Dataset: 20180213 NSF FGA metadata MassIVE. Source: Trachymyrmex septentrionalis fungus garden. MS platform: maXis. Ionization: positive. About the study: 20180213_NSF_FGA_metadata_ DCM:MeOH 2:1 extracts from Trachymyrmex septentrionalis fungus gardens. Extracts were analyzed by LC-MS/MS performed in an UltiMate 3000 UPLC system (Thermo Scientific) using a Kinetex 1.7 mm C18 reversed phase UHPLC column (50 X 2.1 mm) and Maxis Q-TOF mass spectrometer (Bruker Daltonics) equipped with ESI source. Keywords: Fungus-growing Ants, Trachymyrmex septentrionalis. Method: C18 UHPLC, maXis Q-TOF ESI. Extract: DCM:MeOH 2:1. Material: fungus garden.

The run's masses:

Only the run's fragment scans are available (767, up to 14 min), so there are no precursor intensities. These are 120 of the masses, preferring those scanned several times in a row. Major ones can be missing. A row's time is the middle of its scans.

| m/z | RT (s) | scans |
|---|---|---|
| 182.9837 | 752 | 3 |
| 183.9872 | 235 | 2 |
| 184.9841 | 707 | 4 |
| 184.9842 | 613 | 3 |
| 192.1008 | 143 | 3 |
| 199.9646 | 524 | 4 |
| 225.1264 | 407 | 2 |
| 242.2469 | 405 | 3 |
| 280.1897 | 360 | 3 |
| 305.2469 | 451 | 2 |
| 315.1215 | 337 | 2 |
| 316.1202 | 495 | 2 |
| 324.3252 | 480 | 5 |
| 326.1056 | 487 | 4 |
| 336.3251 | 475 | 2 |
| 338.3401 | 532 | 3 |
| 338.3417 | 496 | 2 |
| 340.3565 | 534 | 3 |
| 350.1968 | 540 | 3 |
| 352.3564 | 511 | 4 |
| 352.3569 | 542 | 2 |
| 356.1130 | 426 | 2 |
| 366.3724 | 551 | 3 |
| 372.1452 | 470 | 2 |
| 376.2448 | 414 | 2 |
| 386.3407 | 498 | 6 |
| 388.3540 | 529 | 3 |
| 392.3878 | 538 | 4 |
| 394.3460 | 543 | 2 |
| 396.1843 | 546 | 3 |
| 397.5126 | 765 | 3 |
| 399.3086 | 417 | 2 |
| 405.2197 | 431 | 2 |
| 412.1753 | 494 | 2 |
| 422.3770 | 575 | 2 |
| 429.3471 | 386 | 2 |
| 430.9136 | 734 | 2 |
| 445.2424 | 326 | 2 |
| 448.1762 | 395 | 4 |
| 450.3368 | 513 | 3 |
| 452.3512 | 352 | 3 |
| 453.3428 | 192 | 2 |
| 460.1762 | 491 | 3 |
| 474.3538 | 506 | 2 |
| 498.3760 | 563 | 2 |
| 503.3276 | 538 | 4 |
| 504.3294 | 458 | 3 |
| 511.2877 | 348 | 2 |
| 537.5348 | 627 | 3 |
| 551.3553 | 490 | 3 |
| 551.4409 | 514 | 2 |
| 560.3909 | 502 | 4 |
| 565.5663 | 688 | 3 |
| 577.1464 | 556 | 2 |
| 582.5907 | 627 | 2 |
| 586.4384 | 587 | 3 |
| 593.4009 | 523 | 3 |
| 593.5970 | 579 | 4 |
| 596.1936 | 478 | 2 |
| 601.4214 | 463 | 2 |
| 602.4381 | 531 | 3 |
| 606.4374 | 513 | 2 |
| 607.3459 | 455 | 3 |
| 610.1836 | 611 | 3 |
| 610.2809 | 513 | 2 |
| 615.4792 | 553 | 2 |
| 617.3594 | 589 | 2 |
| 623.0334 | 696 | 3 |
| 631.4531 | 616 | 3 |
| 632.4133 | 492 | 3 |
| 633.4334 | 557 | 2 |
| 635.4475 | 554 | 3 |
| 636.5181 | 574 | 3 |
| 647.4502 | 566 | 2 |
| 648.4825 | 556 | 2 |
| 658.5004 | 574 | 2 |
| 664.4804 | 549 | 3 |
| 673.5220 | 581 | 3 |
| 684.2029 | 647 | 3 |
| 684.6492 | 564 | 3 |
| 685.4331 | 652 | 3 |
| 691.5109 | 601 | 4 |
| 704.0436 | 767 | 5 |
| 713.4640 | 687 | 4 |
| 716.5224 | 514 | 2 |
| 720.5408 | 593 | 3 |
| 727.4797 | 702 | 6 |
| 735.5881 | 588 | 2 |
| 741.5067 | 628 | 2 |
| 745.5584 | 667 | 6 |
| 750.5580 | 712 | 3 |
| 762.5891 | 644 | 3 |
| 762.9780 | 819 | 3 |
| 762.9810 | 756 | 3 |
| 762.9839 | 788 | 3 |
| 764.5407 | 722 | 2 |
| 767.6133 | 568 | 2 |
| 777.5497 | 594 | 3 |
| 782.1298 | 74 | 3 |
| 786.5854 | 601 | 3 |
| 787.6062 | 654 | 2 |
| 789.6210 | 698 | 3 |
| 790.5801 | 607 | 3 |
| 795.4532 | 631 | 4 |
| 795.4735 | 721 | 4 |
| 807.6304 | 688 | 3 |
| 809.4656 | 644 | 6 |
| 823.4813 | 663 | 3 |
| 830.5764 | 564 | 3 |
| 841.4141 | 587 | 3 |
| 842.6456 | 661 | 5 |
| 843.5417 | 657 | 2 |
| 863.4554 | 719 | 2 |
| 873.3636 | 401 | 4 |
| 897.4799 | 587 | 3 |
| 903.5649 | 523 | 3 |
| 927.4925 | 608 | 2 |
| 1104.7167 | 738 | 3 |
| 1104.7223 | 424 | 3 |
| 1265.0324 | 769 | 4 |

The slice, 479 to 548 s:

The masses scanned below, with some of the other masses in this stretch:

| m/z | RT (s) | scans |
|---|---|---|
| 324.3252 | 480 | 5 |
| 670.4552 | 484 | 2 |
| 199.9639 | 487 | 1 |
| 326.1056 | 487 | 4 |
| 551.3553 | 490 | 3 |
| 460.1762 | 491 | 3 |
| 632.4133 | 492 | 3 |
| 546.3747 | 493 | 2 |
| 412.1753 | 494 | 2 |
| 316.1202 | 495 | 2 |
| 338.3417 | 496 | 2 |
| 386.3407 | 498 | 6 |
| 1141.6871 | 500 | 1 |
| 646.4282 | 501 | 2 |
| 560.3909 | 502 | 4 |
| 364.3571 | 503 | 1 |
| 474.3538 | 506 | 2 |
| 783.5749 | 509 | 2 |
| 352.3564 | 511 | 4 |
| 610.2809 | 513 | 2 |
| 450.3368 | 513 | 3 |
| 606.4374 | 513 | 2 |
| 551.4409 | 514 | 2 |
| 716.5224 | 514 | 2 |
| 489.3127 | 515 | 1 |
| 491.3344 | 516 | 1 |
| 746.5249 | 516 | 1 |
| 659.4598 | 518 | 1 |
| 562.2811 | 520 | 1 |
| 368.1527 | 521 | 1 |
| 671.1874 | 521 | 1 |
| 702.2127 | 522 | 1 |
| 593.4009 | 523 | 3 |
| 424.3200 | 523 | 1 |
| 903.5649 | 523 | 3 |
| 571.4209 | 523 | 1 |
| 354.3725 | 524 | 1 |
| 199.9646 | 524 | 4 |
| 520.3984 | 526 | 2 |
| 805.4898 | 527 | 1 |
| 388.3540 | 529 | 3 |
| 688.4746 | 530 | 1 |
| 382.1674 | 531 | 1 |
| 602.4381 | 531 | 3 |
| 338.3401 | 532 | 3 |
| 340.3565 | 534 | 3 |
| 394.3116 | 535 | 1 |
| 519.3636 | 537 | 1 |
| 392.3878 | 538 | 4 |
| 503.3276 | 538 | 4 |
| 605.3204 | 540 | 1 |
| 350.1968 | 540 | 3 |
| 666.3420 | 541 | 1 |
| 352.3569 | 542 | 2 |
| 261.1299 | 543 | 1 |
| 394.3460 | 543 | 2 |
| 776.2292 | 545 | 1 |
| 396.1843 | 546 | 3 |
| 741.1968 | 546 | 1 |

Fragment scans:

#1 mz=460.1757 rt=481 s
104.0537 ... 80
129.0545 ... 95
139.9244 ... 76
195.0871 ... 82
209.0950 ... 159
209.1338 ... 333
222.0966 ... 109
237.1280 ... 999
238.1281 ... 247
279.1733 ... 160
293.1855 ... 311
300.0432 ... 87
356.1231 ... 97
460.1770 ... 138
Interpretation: Formula candidates: C19H30N3O8S+ 0.09. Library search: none.

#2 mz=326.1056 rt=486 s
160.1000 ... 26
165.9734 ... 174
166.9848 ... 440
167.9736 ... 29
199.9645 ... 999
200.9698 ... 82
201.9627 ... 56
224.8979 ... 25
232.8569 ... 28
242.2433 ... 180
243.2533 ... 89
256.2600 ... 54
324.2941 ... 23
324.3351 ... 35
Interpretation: Ion formula probably C16H24NS3+.

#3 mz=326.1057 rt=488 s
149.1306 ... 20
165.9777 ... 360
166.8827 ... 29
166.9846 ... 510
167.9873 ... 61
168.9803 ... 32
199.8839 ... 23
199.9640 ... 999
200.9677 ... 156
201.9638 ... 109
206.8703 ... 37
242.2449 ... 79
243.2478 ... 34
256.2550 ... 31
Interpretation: Fragment formulas: 199.9640 C7H6NS3+, 165.9777 C7H4NS2+. Ion formula probably C16H24NS3+.

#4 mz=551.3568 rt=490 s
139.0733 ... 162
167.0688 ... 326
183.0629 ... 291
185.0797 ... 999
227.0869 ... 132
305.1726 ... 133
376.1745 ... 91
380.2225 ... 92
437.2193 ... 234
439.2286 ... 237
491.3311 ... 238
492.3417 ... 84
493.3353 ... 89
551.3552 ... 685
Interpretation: C29H52NaO8+; most likely C29H52O8 as [M+Na]+. No structure assigned. A better scan would help confirm this.

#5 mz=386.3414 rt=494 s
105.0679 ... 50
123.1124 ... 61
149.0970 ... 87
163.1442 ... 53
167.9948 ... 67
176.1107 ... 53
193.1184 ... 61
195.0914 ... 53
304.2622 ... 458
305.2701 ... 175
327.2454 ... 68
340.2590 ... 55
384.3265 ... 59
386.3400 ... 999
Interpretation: Fragments: 304.2622 C20H34NO+, 149.0970 C10H13O+. Ion formula probably C26H44NO+.
Candidates for C26H43NO [M+H]+, with the chance of each:
- C=C1CCC2C(CC)(CCC3C(C)(C(=O)NC4CCCCC4)CCCC23C)C1, p=0.20
- C=CC1(C)CCC2C(CCC3C(C)(C(=O)NC4CCCCC4)CCCC23C)C1, p=0.10
- CC(C)CCCC(C)C1CCC2C3CC=C4NC(=O)CCC4(C)C3CCC12C, p=0.04
- not listed, p=0.66

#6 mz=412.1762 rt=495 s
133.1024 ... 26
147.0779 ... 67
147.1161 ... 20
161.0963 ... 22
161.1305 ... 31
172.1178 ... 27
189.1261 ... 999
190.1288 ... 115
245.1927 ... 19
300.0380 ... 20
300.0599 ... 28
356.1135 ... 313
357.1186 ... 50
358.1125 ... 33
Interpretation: Likely metal adduct ion.

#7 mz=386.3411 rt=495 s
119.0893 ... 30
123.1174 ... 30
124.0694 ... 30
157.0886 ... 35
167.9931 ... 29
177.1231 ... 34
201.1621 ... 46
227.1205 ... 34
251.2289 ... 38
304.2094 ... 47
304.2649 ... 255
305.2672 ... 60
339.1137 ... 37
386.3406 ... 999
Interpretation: Fragment formulas: 304.2649 C20H34NO+, 201.1621 C15H21+, 123.1174 C9H15+. Ion formula probably C26H44NO+.

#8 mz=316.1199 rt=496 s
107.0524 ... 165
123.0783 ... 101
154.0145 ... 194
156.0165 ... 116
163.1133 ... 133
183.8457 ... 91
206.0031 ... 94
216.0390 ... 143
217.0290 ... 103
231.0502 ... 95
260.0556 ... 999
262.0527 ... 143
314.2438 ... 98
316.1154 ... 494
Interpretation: Losses from the precursor: C4H8 to 260.0556. Composition C17H19ClN3O+; not identified further. Much of the strong signal is not assigned to this ion.

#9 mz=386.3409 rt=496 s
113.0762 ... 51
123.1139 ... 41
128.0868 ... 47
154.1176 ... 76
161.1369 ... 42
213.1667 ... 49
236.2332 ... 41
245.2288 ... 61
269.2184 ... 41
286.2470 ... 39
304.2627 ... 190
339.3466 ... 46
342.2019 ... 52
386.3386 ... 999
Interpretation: Composition C26H44NO+; not identified further. A better scan would help confirm this.

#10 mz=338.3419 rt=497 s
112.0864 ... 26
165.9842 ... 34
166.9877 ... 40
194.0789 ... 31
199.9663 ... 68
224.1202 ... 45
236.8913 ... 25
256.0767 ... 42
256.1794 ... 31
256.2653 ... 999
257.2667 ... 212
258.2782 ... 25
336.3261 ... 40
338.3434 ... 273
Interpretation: Composition C22H44NO+; not identified further. A better scan would help confirm this.

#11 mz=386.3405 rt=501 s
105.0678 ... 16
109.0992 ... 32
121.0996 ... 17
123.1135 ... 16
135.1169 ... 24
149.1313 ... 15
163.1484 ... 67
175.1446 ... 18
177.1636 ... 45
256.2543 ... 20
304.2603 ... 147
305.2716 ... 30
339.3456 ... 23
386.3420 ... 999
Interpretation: Fragments: 304.2603 C20H34NO+, 177.1636 C13H21+, 163.1484 C12H19+, 149.1313 C11H17+, 135.1169 C10H15+, 121.0996 C9H13+. Composition C26H44NO+; not identified further.
Candidates for C26H43NO [M+H]+, with the chance of each:
- C=C1CCC2C(CC)(CCC3C(C)(C(=O)NC4CCCCC4)CCCC23C)C1, p=0.10
- C=CC1(C)CCC2C(CCC3C(C)(C(=O)NC4CCCCC4)CCCC23C)C1, p=0.04
- not listed, p=0.86

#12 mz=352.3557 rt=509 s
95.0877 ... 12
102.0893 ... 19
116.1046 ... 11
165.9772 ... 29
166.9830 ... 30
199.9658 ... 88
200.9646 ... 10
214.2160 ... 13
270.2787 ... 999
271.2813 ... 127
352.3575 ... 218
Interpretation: C23H46NO+; most likely C23H45NO as [M+H]+. No structure assigned.
Candidates for C23H45NO [M+H]+, with the chance of each:
- N-cyclohexylheptadecanamide, CCCCCCCCCCCCCCCCC(=O)NC1CCCCC1, p=0.25
- CCCCCCCCCCCCCCCC(=O)N(C)C1CCCCC1 (in silico), p=0.04
- not listed, p=0.71

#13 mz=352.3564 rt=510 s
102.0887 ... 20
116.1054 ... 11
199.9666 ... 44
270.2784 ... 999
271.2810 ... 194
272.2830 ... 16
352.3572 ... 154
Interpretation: C23H46NO+; most likely C23H45NO as [M+H]+. No structure assigned.
Candidates for C23H45NO [M+H]+, with the chance of each:
- N-cyclohexylheptadecanamide, CCCCCCCCCCCCCCCCC(=O)NC1CCCCC1, p=0.25
- CCCCCCCCCCCCCCCC(=O)N(C)C1CCCCC1 (in silico), p=0.04
- not listed, p=0.71

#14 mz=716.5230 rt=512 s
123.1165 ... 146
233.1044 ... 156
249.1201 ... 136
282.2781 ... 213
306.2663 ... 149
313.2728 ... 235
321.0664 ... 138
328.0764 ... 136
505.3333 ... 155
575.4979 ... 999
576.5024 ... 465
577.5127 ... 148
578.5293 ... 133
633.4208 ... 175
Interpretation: Fragment formulas: 313.2728 C19H37O3+, 282.2781 C18H36NO+, 123.1165 C9H15+. PE 34:2, C39H74NO8P, [M+H]+; phosphatidylethanolamine by its class-specific fragments.

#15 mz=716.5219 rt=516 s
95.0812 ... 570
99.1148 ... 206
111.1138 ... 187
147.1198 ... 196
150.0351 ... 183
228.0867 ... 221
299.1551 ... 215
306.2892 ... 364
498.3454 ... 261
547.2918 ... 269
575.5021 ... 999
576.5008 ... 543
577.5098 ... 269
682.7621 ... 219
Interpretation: Peaks explained: 575.5021 C37H67O4+, 228.0867 C10H14NO5+. PE 34:2, C39H74NO8P, [M+H]+; phosphatidylethanolamine by its class-specific fragments.

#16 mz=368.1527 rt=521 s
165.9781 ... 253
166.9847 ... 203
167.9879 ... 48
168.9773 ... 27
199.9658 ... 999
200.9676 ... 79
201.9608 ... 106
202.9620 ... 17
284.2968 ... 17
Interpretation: Ion formula probably C19H30NS3+. A better scan would help confirm this. Much of the strong signal is not assigned to this ion.

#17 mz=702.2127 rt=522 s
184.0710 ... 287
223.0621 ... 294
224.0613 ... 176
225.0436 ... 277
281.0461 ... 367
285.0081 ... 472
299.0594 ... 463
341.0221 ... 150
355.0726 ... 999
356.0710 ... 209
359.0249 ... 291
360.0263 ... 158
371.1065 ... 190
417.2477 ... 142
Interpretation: Likely siloxane background ion. A better scan would help confirm this.

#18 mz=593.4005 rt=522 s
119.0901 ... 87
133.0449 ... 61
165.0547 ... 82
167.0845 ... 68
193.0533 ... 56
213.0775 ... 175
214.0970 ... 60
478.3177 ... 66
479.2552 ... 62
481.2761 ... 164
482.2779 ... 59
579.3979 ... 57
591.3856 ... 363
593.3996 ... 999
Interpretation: Ion formula probably C32H58NaO8+. A better scan would help confirm this.

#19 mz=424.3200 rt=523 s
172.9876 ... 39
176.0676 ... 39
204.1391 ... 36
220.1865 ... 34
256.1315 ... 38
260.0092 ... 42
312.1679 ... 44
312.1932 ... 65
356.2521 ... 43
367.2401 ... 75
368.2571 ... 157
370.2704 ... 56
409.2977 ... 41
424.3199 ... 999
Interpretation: Losses from the precursor: C4H8 to 368.2571. Fragments: 370.2704 C24H36NO2+, 368.2571 C24H34NO2+, 312.1932 C20H26NO2+. Ion formula probably C28H42NO2+.

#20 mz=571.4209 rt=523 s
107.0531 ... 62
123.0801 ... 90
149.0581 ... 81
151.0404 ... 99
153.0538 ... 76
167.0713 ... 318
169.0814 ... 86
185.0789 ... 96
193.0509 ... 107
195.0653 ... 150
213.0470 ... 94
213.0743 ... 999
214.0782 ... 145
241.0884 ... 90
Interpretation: Fragments: 213.0743 C10H13O5+, 195.0653 C10H11O4+, 185.0789 C9H13O4+, 167.0713 C9H11O3+. Ion formula probably C32H59O8+.

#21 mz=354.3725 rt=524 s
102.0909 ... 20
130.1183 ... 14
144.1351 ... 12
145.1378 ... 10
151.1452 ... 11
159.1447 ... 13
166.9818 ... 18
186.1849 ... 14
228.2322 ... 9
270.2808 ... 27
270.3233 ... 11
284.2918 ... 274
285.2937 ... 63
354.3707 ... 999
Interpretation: [M+H]+ of C23H47NO; probably amylamine-C18:0, CCCCCCCCCCCCCCCCCC(=O)NCCCCC or a near isomer. A better scan would help confirm this.
Candidates for C23H47NO [M+H]+, with the chance of each:
- amylamine-C18:0, CCCCCCCCCCCCCCCCCC(=O)NCCCCC, p=0.09
- N-(3-methylbutyl)octadecanamide, CCCCCCCCCCCCCCCCCC(=O)NCCC(C)C, p=0.04
- not listed, p=0.87

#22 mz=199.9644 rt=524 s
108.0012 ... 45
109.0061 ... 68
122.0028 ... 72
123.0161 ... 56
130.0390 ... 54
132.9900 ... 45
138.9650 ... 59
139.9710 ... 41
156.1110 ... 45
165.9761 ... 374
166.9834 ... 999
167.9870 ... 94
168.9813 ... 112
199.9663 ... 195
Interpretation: Losses from the precursor: H2S to 165.9761. Ion formula probably C7H6NS3+. This spectrum alone may not be enough to confirm it. Much of the strong signal is not assigned to this ion.

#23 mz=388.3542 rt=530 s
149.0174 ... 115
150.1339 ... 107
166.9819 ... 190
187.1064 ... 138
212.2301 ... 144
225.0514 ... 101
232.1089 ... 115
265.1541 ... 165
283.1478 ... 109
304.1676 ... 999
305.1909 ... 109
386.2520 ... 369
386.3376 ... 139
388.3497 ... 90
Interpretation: Ion formula probably C26H46NO+. A better scan would help confirm this. Much of the strong signal is not assigned to this ion.

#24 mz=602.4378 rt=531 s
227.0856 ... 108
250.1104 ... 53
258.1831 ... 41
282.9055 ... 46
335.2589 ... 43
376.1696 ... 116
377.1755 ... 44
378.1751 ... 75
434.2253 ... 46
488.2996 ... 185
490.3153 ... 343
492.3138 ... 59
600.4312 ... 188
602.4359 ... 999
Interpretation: Ion formula probably C34H61NNaO6+. A better scan would help confirm this.

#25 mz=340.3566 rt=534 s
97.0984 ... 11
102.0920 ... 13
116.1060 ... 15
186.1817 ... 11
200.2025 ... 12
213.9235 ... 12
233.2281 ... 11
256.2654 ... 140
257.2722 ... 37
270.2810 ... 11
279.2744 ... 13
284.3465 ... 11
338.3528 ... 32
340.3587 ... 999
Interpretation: Assigned ions: 116.1060 C6H14NO+, 102.0920 C5H12NO+. C22H46NO+; most likely C22H45NO as [M+H]+. No structure assigned.

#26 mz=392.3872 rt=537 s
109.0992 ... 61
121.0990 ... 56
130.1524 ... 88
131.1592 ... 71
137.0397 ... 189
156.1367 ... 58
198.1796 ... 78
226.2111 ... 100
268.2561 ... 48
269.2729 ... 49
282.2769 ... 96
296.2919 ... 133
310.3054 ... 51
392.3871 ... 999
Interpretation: Ion formula probably C26H50NO+. A better scan would help confirm this.

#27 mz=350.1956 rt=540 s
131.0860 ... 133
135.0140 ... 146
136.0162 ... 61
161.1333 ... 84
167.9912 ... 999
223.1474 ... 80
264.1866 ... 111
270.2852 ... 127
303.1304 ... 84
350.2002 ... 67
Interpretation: Ion formula probably C20H32NS2+. A better scan would help confirm this.

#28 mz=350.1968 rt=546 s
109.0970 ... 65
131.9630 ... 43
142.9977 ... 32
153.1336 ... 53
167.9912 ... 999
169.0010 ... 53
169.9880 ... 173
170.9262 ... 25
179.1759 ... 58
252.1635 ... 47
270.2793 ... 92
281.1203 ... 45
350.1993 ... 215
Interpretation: Ion formula probably C20H32NS2+. A better scan would help confirm this.

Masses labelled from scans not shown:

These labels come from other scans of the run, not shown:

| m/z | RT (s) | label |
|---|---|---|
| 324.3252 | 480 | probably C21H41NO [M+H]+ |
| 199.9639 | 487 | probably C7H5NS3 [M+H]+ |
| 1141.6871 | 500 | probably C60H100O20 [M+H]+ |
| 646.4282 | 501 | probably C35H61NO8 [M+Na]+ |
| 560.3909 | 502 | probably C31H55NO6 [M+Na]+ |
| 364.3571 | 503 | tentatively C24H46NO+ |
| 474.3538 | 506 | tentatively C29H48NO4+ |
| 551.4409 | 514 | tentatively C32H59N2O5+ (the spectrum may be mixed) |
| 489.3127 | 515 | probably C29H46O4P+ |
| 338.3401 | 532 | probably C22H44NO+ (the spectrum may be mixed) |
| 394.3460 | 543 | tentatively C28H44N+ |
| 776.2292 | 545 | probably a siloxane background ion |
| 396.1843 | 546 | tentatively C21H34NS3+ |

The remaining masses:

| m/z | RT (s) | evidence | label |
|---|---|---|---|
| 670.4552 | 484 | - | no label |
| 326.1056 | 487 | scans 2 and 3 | tentatively C16H24NS3+ |
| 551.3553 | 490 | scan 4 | probably C29H52O8 [M+Na]+ |
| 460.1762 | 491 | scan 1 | no label |
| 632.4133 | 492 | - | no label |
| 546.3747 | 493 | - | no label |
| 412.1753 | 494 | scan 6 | probably a metal adduct ion |
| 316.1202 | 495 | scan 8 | probably C17H19ClN3O+ (the spectrum may be mixed) |
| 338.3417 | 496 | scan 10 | probably C22H44NO+ |
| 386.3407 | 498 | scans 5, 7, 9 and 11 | tentatively C26H44NO+ |
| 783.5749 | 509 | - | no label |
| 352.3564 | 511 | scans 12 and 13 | probably C23H45NO [M+H]+ |
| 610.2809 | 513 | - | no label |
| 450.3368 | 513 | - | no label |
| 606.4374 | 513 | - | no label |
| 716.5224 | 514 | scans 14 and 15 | PE 34:2, C39H74NO8P [M+H]+ |
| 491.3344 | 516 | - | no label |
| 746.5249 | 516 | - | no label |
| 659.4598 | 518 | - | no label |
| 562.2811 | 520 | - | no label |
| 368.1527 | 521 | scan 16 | tentatively C19H30NS3+ (the spectrum may be mixed) |
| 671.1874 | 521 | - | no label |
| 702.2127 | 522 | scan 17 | probably a siloxane background ion |
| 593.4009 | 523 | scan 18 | tentatively C32H58NaO8+ |
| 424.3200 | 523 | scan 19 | tentatively C28H42NO2+ |
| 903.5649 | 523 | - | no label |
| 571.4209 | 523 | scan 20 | tentatively C32H59O8+ |
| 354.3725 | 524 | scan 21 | likely amylamine-C18:0 or an isomer, C23H47NO [M+H]+ |
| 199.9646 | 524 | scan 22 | tentatively C7H6NS3+ (the spectrum may be mixed) |
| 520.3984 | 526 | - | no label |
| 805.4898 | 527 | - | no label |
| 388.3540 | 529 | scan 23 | tentatively C26H46NO+ (the spectrum may be mixed) |
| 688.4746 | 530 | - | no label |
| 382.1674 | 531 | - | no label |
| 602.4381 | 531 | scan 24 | tentatively C34H61NNaO6+ |
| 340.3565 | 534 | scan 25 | probably C22H45NO [M+H]+ |
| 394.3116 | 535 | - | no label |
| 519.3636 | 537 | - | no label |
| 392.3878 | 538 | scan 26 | tentatively C26H50NO+ |
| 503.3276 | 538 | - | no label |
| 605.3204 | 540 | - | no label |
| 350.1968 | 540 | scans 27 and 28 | tentatively C20H32NS2+ |
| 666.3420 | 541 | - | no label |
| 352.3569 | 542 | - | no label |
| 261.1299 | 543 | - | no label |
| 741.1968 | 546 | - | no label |